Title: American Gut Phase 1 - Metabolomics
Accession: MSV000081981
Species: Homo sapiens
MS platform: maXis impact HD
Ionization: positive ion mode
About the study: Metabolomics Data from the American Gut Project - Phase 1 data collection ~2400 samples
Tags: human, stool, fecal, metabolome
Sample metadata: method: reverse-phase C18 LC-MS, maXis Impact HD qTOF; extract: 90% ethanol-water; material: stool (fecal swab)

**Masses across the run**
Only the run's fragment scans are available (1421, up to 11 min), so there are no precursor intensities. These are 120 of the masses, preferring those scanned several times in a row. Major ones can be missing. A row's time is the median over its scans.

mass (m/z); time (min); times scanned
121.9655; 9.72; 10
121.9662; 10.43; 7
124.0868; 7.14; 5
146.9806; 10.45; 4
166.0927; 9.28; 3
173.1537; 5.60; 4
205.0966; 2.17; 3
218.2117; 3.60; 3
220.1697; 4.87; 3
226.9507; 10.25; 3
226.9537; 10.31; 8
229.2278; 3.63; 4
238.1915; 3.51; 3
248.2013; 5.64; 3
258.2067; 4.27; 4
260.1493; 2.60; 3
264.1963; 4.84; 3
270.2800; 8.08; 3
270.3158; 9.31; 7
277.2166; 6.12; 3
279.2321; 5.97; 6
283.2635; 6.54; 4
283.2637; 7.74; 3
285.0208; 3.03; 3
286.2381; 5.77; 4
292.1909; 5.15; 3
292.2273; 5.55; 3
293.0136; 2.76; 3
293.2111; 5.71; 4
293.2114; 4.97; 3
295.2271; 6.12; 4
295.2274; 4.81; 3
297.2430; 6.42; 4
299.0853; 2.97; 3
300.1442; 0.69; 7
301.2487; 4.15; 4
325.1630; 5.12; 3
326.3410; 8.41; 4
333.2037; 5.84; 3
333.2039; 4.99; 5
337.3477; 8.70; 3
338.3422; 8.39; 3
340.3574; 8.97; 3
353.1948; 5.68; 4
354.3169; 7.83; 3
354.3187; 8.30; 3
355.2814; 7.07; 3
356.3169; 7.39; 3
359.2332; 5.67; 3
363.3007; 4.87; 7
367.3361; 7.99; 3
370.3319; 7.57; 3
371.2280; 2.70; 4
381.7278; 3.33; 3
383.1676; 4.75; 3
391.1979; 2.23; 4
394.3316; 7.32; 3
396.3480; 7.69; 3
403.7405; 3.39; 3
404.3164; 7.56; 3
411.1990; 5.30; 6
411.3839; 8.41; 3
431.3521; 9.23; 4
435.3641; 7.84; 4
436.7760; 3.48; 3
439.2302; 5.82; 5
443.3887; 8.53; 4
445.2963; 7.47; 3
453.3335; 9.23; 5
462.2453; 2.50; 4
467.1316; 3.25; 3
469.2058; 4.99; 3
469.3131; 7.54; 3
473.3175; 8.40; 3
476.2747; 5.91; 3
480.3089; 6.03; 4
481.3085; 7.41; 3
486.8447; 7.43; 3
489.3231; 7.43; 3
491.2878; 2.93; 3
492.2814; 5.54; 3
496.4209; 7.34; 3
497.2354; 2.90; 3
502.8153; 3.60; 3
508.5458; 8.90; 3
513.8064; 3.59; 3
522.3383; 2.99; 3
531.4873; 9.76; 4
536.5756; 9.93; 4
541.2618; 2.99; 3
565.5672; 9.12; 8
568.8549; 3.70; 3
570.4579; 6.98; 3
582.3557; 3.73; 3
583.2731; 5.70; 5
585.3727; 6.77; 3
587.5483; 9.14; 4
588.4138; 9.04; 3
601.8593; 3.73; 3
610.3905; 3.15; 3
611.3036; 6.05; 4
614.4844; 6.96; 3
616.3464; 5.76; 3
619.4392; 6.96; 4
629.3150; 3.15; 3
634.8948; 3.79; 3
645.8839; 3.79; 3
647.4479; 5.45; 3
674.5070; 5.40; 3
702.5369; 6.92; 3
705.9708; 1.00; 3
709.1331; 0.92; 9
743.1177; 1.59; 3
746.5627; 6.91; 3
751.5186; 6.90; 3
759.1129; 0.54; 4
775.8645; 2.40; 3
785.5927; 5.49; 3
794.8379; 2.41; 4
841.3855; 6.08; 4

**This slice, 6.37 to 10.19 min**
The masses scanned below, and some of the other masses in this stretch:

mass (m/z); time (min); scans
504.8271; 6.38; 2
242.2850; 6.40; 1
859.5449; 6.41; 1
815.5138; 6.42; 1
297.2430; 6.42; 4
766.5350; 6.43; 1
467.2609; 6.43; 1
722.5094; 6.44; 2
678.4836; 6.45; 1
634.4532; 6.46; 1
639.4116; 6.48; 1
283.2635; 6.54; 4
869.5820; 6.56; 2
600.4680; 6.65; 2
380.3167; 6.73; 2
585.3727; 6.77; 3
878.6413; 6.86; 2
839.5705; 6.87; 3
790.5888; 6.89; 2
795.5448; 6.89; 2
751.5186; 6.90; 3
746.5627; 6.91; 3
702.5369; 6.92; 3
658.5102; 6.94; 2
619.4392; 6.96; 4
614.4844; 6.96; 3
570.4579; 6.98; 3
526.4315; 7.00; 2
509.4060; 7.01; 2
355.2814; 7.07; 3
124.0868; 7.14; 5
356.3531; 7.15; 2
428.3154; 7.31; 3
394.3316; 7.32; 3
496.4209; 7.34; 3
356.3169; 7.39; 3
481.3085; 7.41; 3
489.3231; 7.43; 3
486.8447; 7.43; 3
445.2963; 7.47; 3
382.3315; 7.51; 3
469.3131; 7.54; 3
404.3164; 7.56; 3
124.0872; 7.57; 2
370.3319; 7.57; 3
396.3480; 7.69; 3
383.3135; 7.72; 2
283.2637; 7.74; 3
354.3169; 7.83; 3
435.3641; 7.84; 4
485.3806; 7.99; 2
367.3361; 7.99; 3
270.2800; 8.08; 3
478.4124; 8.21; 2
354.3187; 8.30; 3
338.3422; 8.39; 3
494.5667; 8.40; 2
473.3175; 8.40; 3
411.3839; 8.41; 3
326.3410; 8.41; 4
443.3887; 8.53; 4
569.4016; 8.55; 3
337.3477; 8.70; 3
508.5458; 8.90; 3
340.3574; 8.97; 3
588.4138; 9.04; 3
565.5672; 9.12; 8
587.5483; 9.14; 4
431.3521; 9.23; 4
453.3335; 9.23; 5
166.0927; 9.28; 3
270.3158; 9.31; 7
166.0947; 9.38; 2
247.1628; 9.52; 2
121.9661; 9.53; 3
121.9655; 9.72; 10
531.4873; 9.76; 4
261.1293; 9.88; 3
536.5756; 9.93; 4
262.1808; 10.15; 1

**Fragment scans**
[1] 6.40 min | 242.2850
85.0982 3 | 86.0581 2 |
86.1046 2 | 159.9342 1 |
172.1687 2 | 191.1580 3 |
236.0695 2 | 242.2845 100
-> Best ion formula, uncertain: C16H36N+.

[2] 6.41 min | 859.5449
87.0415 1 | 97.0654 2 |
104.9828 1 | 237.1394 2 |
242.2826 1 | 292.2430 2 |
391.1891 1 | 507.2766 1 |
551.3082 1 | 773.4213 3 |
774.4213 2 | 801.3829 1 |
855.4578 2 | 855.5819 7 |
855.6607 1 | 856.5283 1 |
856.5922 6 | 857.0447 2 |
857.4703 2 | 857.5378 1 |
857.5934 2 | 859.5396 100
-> By mass alone: 97.0654 C6H9O+. No formula scored well. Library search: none.

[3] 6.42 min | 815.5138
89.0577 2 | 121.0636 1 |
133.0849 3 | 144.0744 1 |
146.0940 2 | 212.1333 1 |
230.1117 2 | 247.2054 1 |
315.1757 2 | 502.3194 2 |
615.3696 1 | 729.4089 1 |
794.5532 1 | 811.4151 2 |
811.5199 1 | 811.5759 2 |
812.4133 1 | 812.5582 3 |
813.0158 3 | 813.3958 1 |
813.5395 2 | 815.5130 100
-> Best ion formula, uncertain: C41H76NaO14+. This ion alone may not settle the call.

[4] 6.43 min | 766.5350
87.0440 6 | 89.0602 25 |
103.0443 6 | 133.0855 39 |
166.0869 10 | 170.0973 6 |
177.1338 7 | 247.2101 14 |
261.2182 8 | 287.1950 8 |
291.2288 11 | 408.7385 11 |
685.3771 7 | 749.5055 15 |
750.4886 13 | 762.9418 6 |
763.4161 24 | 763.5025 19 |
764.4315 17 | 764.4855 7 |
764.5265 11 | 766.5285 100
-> Best ion formula, uncertain: C39H76NO13+. A better scan would help confirm this.

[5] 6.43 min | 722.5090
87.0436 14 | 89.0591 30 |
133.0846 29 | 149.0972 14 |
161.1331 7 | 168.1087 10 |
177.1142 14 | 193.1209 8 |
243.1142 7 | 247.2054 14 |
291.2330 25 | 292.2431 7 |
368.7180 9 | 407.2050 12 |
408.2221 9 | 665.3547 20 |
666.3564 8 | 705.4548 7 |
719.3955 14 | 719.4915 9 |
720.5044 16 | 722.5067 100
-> Best ion formula, uncertain: C37H72NO12+. A better scan would help confirm this.

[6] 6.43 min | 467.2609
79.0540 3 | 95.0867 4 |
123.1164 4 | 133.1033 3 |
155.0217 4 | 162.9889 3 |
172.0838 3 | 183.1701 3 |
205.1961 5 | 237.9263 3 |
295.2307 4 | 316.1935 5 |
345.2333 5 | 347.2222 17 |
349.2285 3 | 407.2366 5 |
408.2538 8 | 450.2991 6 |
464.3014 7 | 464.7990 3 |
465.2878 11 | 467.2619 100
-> Best ion formula, uncertain: C23H40NaO8+. A better scan would help confirm this.

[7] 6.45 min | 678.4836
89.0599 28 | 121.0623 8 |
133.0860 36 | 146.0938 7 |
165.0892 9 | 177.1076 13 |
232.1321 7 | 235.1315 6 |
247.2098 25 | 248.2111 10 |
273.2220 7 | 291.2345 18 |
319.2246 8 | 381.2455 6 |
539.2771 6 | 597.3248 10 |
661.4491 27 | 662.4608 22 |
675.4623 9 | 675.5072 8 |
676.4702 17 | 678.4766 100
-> By mass alone: 133.0860 C6H13O3+, 89.0599 C4H9O2+. No formula scored well. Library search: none.

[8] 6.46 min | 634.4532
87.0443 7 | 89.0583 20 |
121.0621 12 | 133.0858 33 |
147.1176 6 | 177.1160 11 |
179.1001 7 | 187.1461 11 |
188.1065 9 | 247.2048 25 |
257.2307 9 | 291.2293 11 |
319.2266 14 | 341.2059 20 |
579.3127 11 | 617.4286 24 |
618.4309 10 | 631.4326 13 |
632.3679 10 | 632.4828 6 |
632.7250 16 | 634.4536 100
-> Best ion formula, uncertain: C33H64NO10+.

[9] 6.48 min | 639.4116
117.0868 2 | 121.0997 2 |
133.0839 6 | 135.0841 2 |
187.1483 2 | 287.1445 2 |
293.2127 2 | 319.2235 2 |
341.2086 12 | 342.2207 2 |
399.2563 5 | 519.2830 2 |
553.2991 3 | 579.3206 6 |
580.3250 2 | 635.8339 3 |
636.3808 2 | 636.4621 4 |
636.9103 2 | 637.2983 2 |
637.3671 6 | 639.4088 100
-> Best ion formula, uncertain: C35H59O10+. A better scan would help confirm this.

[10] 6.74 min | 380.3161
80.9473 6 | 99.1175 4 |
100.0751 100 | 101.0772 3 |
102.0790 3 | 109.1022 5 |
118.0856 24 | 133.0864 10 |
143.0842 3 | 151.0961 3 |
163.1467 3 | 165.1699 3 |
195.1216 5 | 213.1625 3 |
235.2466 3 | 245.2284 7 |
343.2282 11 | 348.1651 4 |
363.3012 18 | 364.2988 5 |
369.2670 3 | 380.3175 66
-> Likely formula C23H41NO3 ([M+H]+, ion C23H42NO3+).
Peak assignments:
- 100.0751: C5H10NO+
- 118.0856: C5H12NO2+
- 380.3175: C23H42NO3+ precursor

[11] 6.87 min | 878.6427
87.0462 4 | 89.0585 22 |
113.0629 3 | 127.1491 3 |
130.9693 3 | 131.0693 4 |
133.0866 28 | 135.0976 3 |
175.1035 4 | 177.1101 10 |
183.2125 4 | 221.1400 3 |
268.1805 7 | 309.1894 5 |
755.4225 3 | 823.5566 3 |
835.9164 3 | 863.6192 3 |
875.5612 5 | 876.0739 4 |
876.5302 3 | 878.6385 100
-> Best ion formula, uncertain: C43H92NO16+.

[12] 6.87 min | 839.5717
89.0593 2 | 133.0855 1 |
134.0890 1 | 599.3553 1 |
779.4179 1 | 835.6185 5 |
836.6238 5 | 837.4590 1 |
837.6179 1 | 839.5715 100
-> Best ion formula, uncertain: C41H84NaO15+. This ion alone may not settle the call.

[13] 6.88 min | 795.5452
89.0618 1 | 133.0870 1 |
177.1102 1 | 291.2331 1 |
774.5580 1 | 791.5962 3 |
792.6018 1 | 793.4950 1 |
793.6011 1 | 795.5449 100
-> The ion is C39H80NaO14+. This ion alone may not settle the call.

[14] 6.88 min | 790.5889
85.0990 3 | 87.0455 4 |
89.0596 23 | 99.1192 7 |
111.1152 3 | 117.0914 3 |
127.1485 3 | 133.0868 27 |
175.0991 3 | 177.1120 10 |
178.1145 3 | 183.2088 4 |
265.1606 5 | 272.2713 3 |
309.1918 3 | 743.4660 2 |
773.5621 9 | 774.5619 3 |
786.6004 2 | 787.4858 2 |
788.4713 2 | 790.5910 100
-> Likely formula C39H80O14 ([M+NH4]+, ion C39H84NO14+). A better scan would help confirm this.
Peak assignments:
- 89.0596: C4H9O2+
- 117.0914: C6H13O2+
- 127.1485: C9H19+
- 133.0868: C6H13O3+
- 175.0991: C11H13NO+•
- 177.1120: C8H17O4+
- 309.1918: C14H29O7+
- 773.5621: C39H81O14+
- 790.5910: C39H84NO14+ precursor
Structure candidates for C39H80O14 [M+NH4]+, most likely first:
- 28% CCCCCCCCCCCCCOCCOCCOCCOCCOCCOCCOCCOCCOCCOCCOCCOCCOCCO
- 72% none of these

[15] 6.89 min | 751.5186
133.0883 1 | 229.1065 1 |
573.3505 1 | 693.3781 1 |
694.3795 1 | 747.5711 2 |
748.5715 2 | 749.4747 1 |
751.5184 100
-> The ion is C37H76NaO13+. This ion alone may not settle the call.

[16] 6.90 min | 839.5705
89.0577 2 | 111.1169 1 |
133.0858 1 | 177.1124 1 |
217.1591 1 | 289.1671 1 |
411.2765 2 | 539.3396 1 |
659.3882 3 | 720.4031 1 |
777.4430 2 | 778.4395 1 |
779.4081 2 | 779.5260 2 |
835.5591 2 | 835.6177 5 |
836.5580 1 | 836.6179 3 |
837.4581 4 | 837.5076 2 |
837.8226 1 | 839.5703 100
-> Best ion formula, uncertain: C41H84NaO15+. This ion alone may not settle the call.

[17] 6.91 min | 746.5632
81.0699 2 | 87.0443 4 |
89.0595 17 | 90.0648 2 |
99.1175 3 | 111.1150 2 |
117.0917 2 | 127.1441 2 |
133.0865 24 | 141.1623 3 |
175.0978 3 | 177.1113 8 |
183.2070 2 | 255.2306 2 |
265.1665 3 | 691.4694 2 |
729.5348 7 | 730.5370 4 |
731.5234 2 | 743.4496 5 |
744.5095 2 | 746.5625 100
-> Likely formula C37H76O13 ([M+NH4]+, ion C37H80NO13+).
Peak assignments:
- 81.0699: C6H9+
- 87.0443: C4H7O2+
- 89.0595: C4H9O2+
- 99.1175: C7H15+
- 117.0917: C6H13O2+
- 133.0865: C6H13O3+
- 177.1113: C8H17O4+
- 255.2306: C16H31O2+
- 265.1665: C15H23NO3+•
- 729.5348: C37H77O13+
- 746.5625: C37H80NO13+ precursor
Structure candidates for C37H76O13 [M+NH4]+, most likely first:
- 32% CCCCCCCCCCCCCOCCOCCOCCOCCOCCOCCOCCOCCOCCOCCOCCOCCO
- 8% CC(C)CCCCCCCCCCOCCOCCOCCOCCOCCOCCOCCOCCOCCOCCOCCOCCO
- 60% none of these

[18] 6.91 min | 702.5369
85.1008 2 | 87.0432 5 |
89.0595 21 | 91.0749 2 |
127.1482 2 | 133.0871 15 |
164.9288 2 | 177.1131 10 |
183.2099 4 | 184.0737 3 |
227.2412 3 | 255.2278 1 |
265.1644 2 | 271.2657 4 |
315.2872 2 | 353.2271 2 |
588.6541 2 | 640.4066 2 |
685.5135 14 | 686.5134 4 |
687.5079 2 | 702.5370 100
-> Best ion formula, uncertain: C35H76NO12+. A better scan would help confirm this.

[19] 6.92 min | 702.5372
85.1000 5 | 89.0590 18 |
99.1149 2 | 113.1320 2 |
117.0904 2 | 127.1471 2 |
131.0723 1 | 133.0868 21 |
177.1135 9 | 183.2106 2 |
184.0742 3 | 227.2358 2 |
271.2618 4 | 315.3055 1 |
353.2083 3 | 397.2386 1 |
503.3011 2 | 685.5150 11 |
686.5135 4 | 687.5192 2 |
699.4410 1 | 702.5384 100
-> Best ion formula, uncertain: C35H76NO12+. A better scan would help confirm this.

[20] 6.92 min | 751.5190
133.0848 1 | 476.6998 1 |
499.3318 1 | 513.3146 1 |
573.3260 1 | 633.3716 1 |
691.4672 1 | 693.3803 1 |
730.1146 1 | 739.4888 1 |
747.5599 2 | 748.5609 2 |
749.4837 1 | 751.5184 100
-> Appears at about the same time as scan 17, and the two masses fit one molecule, C37H76O13, as [M+NH4]+ there and [M+Na]+ here. The ion is then C37H76NaO13+.

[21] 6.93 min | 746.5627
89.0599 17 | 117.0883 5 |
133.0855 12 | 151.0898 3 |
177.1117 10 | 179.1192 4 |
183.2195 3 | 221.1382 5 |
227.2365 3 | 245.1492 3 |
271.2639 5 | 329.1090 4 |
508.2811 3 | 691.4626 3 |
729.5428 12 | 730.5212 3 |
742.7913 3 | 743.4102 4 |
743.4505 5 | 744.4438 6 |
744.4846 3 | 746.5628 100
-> Likely formula C37H76O13 ([M+NH4]+, ion C37H80NO13+).

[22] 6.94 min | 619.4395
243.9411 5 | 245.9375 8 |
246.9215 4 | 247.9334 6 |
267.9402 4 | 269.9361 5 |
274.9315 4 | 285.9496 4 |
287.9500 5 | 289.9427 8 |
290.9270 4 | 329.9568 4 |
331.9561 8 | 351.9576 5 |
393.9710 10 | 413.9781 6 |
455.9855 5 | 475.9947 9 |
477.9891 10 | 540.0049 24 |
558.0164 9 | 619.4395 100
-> Best ion formula, uncertain: C31H64NaO10+. This ion alone may not settle the call.

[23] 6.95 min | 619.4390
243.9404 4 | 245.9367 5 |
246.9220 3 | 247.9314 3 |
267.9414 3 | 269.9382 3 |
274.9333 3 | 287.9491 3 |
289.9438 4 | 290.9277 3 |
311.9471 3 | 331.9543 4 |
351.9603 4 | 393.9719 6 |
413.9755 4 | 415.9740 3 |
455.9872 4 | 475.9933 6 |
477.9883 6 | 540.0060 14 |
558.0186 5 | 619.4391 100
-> Best ion formula, uncertain: C31H64NaO10+. This ion alone may not settle the call.

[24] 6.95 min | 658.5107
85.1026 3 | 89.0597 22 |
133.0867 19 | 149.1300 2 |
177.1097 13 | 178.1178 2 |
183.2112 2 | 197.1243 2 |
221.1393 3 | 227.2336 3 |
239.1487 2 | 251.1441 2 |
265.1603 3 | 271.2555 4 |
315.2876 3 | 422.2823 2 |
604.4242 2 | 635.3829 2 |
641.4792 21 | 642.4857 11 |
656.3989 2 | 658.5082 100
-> The ion is C33H72NO11+. A better scan would help confirm this.

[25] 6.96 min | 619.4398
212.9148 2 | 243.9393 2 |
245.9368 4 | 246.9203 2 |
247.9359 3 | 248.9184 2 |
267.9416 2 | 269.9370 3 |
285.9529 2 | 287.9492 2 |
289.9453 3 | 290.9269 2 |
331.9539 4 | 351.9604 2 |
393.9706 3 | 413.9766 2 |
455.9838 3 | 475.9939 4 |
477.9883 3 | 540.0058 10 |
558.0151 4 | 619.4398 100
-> Best ion formula, uncertain: C31H64NaO10+. This ion alone may not settle the call.

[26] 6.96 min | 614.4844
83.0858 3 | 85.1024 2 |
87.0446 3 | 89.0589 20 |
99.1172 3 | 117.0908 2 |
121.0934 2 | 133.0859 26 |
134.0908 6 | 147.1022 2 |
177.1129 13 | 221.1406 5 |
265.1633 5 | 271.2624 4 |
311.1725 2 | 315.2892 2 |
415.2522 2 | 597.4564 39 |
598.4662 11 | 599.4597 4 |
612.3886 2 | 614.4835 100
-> [M+NH4]+ of C31H64O10; a weak lead is CCCCCCCCCCCCCOCCOCCOCCOCCOCCOCCOCCOCCOCCO or something close to it.
Peak assignments:
- 83.0858: C6H11+
- 87.0446: C4H7O2+
- 89.0589: C4H9O2+
- 99.1172: C7H15+
- 117.0908: C6H13O2+
- 133.0859: C6H13O3+
- 147.1022: C7H15O3+
- 177.1129: C8H17O4+
- 221.1406: C13H19NO2+•
- 265.1633: C12H25O6+
- 271.2624: C17H35O2+
- 315.2892: C19H39O3+
- 415.2522: C18H39O10+
- 597.4564: C31H65O10+
- 614.4835: C31H68NO10+ precursor
Structure candidates for C31H64O10 [M+NH4]+, most likely first:
- 37% CCCCCCCCCCCCCOCCOCCOCCOCCOCCOCCOCCOCCOCCO
- 6% CC(C)CCCCCCCCCCOCCOCCOCCOCCOCCOCCOCCOCCOCCO
- 4% CCCCCCCCCCC(C)COCCOCCOCCOCCOCCOCCOCCOCCOCCO
- 53% none of these

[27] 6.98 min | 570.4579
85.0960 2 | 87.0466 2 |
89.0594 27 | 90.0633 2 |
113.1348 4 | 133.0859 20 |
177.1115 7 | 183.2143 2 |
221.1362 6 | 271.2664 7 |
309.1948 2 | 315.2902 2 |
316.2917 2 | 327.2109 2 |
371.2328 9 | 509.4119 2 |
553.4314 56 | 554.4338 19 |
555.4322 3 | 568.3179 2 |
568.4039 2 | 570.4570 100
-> Likely formula C29H60O9 ([M+NH4]+, ion C29H64NO9+). A better scan would help confirm this.
Peak assignments:
- 89.0594: C4H9O2+
- 133.0859: C6H13O3+
- 177.1115: C8H17O4+
- 553.4314: C29H61O9+
- 570.4570: C29H64NO9+ precursor

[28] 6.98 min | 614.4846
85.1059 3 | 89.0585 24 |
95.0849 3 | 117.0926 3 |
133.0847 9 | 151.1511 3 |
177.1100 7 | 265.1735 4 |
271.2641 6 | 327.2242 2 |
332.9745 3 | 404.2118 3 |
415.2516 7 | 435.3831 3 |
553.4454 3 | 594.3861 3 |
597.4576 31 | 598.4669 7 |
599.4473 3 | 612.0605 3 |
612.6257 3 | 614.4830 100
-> Likely formula C31H64O10 ([M+NH4]+, ion C31H68NO10+).

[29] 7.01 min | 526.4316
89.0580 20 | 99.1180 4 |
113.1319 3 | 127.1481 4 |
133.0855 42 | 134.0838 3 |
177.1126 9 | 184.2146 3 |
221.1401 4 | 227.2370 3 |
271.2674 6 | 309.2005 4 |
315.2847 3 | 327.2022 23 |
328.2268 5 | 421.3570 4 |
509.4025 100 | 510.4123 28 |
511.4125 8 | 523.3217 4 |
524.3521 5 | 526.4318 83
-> Likely formula C27H56O8 ([M+NH4]+, ion C27H60NO8+).
Peak assignments:
- 327.2022: C14H31O8+
- 509.4025: C27H57O8+
- 526.4318: C27H60NO8+ precursor
Structure candidates for C27H56O8 [M+NH4]+, most likely first:
- 23% CCCCCCCCCCCCCOCCOCCOCCOCCOCCOCCOCCO
- 16% CC(C)CCCCCCCCCCOCCOCCOCCOCCOCCOCCOCCO
- 61% none of these

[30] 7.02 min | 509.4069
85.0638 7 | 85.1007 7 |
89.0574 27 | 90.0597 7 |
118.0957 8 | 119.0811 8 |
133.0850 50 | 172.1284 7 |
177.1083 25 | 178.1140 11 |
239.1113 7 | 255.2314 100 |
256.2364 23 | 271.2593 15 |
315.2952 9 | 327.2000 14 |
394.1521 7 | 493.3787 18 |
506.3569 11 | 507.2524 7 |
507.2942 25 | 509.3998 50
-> Elutes with scan 29, and the two masses fit one molecule, C27H56O8, as [M+NH4]+ there and [M+H]+ here. That would make the ion C27H57O8+.
Peak assignments:
- 85.0638: C5H9O+
- 85.1007: C6H13+
- 255.2314: C16H31O2+
- 327.2000: C14H31O8+
- 509.3998: C27H57O8+ precursor
Structure candidates for C27H56O8 [M+H]+, most likely first:
- 20% CCCCCCCCCCCCCOCCOCCOCCOCCOCCOCCOCCO
- 8% CC(C)CCCCCCCCCCOCCOCCOCCOCCOCCOCCOCCO
- 72% none of these

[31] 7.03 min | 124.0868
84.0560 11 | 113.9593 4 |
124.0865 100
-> Likely formula C6H9N3 ([M+H]+, ion C6H10N3+). A better scan would help confirm this.
Peak assignments:
- 84.0560: C3H6N3+
- 124.0865: C6H10N3+ precursor
Structure candidates for C6H9N3 [M+H]+, most likely first:
- 38% 2-amino-4,6-dimethylpyrimidine, Cc1cc(C)nc(N)n1
- 3% 2,5-dimethylpyrimidin-4-amine, Cc1ncc(C)c(N)n1
- 3% 2,4,6-trimethyl-1,3,5-triazine, Cc1nc(C)nc(C)n1
- 56% none of these

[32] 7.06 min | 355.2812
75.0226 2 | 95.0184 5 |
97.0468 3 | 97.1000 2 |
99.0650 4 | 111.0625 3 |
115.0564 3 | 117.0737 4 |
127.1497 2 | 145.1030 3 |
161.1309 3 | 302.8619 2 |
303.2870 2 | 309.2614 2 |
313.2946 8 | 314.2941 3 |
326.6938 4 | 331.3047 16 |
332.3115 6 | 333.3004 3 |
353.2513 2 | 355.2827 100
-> Best ion formula, uncertain: C19H40NaO4+. This ion alone may not settle the call.

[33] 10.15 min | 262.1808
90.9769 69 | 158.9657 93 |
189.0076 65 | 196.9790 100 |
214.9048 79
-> Best ion formula, uncertain: C16H24NO2+.

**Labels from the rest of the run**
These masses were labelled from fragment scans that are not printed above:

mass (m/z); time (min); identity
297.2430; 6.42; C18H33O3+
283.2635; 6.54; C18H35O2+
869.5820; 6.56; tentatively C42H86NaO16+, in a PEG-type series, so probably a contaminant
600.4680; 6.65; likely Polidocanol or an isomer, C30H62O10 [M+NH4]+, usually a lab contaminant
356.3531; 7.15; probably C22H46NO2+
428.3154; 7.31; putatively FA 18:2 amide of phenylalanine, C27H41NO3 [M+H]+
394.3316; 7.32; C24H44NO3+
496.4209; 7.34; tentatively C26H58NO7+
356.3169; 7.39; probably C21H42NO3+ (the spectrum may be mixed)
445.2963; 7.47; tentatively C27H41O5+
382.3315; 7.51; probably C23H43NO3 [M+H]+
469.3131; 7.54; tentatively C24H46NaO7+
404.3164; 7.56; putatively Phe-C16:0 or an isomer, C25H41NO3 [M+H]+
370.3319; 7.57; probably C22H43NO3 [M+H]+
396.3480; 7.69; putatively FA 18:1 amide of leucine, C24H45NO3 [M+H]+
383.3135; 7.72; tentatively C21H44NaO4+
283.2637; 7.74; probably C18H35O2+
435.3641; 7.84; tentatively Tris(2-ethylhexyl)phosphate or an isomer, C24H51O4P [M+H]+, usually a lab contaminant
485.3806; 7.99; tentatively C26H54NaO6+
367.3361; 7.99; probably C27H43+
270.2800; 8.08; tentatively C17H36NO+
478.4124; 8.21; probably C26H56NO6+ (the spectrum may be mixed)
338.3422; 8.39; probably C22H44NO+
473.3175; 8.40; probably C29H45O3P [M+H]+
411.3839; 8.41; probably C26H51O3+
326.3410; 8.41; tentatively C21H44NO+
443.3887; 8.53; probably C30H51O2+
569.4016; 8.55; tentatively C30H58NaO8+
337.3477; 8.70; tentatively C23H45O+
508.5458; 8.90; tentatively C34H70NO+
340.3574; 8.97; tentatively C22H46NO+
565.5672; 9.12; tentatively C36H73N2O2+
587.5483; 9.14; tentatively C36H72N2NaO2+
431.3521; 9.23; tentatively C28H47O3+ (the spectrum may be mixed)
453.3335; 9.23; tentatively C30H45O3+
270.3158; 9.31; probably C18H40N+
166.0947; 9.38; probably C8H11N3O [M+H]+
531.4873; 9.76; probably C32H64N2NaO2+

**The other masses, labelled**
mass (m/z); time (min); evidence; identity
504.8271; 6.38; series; probably a PEG-type polymer or detergent, in a series with steps of C2H4O
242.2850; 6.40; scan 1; tentatively C16H36N+
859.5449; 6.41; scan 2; unassigned
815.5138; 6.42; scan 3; tentatively C41H76NaO14+
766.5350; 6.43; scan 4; tentatively C39H76NO13+
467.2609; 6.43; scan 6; tentatively C23H40NaO8+
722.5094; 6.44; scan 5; tentatively C37H72NO12+
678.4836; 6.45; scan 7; unassigned
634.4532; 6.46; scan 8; tentatively C33H64NO10+
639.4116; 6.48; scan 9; tentatively C35H59O10+
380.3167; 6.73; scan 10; probably C23H41NO3 [M+H]+
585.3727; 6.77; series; probably a PEG-type polymer or detergent, in a series with steps of C2H4O
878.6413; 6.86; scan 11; tentatively C43H92NO16+, in a PEG-type series, so probably a contaminant
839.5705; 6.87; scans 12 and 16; tentatively C41H84NaO15+
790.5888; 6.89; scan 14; probably C39H80O14 [M+NH4]+, in a PEG-type series, so probably a contaminant
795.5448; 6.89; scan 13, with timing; probably [M+Na]+ of the molecule that gives 790.5888 (C39H80O14), in a PEG-type series, so probably a contaminant
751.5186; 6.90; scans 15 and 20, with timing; probably [M+Na]+ of the molecule that gives 746.5627 (C37H76O13), in a PEG-type series, so probably a contaminant
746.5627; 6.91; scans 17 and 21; probably C37H76O13 [M+NH4]+, in a PEG-type series, so probably a contaminant
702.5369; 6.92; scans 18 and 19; tentatively C35H76NO12+, in a PEG-type series, so probably a contaminant
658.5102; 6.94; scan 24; probably C33H72NO11+, in a PEG-type series, so probably a contaminant
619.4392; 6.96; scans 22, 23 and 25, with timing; probably [M+Na]+ of the molecule that gives 614.4844 (tentatively CCCCCCCCCCCCCOCCOCCOCCOCCOCCOCCOCCOCCOCCO or an isomer), usually a lab contaminant
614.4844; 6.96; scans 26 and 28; tentatively CCCCCCCCCCCCCOCCOCCOCCOCCOCCOCCOCCOCCOCCO or an isomer, C31H64O10 [M+NH4]+, usually a lab contaminant
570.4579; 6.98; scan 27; probably C29H60O9 [M+NH4]+, in a PEG-type series, so probably a contaminant
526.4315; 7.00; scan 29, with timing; probably [M+NH4]+ of the molecule that gives 509.4060 (C27H56O8)
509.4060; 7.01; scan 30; probably C27H56O8 [M+H]+
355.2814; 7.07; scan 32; tentatively C19H40NaO4+
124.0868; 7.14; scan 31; probably C6H9N3 [M+H]+
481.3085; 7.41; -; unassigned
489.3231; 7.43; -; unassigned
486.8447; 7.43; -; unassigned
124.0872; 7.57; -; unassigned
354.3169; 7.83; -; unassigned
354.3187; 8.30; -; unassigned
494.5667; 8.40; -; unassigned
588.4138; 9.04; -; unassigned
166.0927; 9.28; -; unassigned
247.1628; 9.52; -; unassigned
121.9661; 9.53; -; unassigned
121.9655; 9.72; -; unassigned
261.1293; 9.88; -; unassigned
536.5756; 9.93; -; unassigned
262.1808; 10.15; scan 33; tentatively C16H24NO2+

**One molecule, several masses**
- At 6.89 min, 2 masses probably come from one molecule, C39H80O14, in a PEG-type series, so probably a contaminant: 790.5888 [M+NH4]+ and 795.5448 [M+Na]+.
- At 6.91 min, 2 masses probably come from one molecule, C37H76O13, in a PEG-type series, so probably a contaminant: 746.5627 [M+NH4]+ and 751.5186 [M+Na]+.
- At 6.96 min, 2 masses probably come from one molecule, tentatively CCCCCCCCCCCCCOCCOCCOCCOCCOCCOCCOCCOCCOCCO or an isomer (C31H64O10), usually a lab contaminant: 614.4844 [M+NH4]+ and 619.4392 [M+Na]+.
- At 7.01 min, 2 masses probably come from one molecule, C27H56O8: 509.4060 [M+H]+ and 526.4315 [M+NH4]+.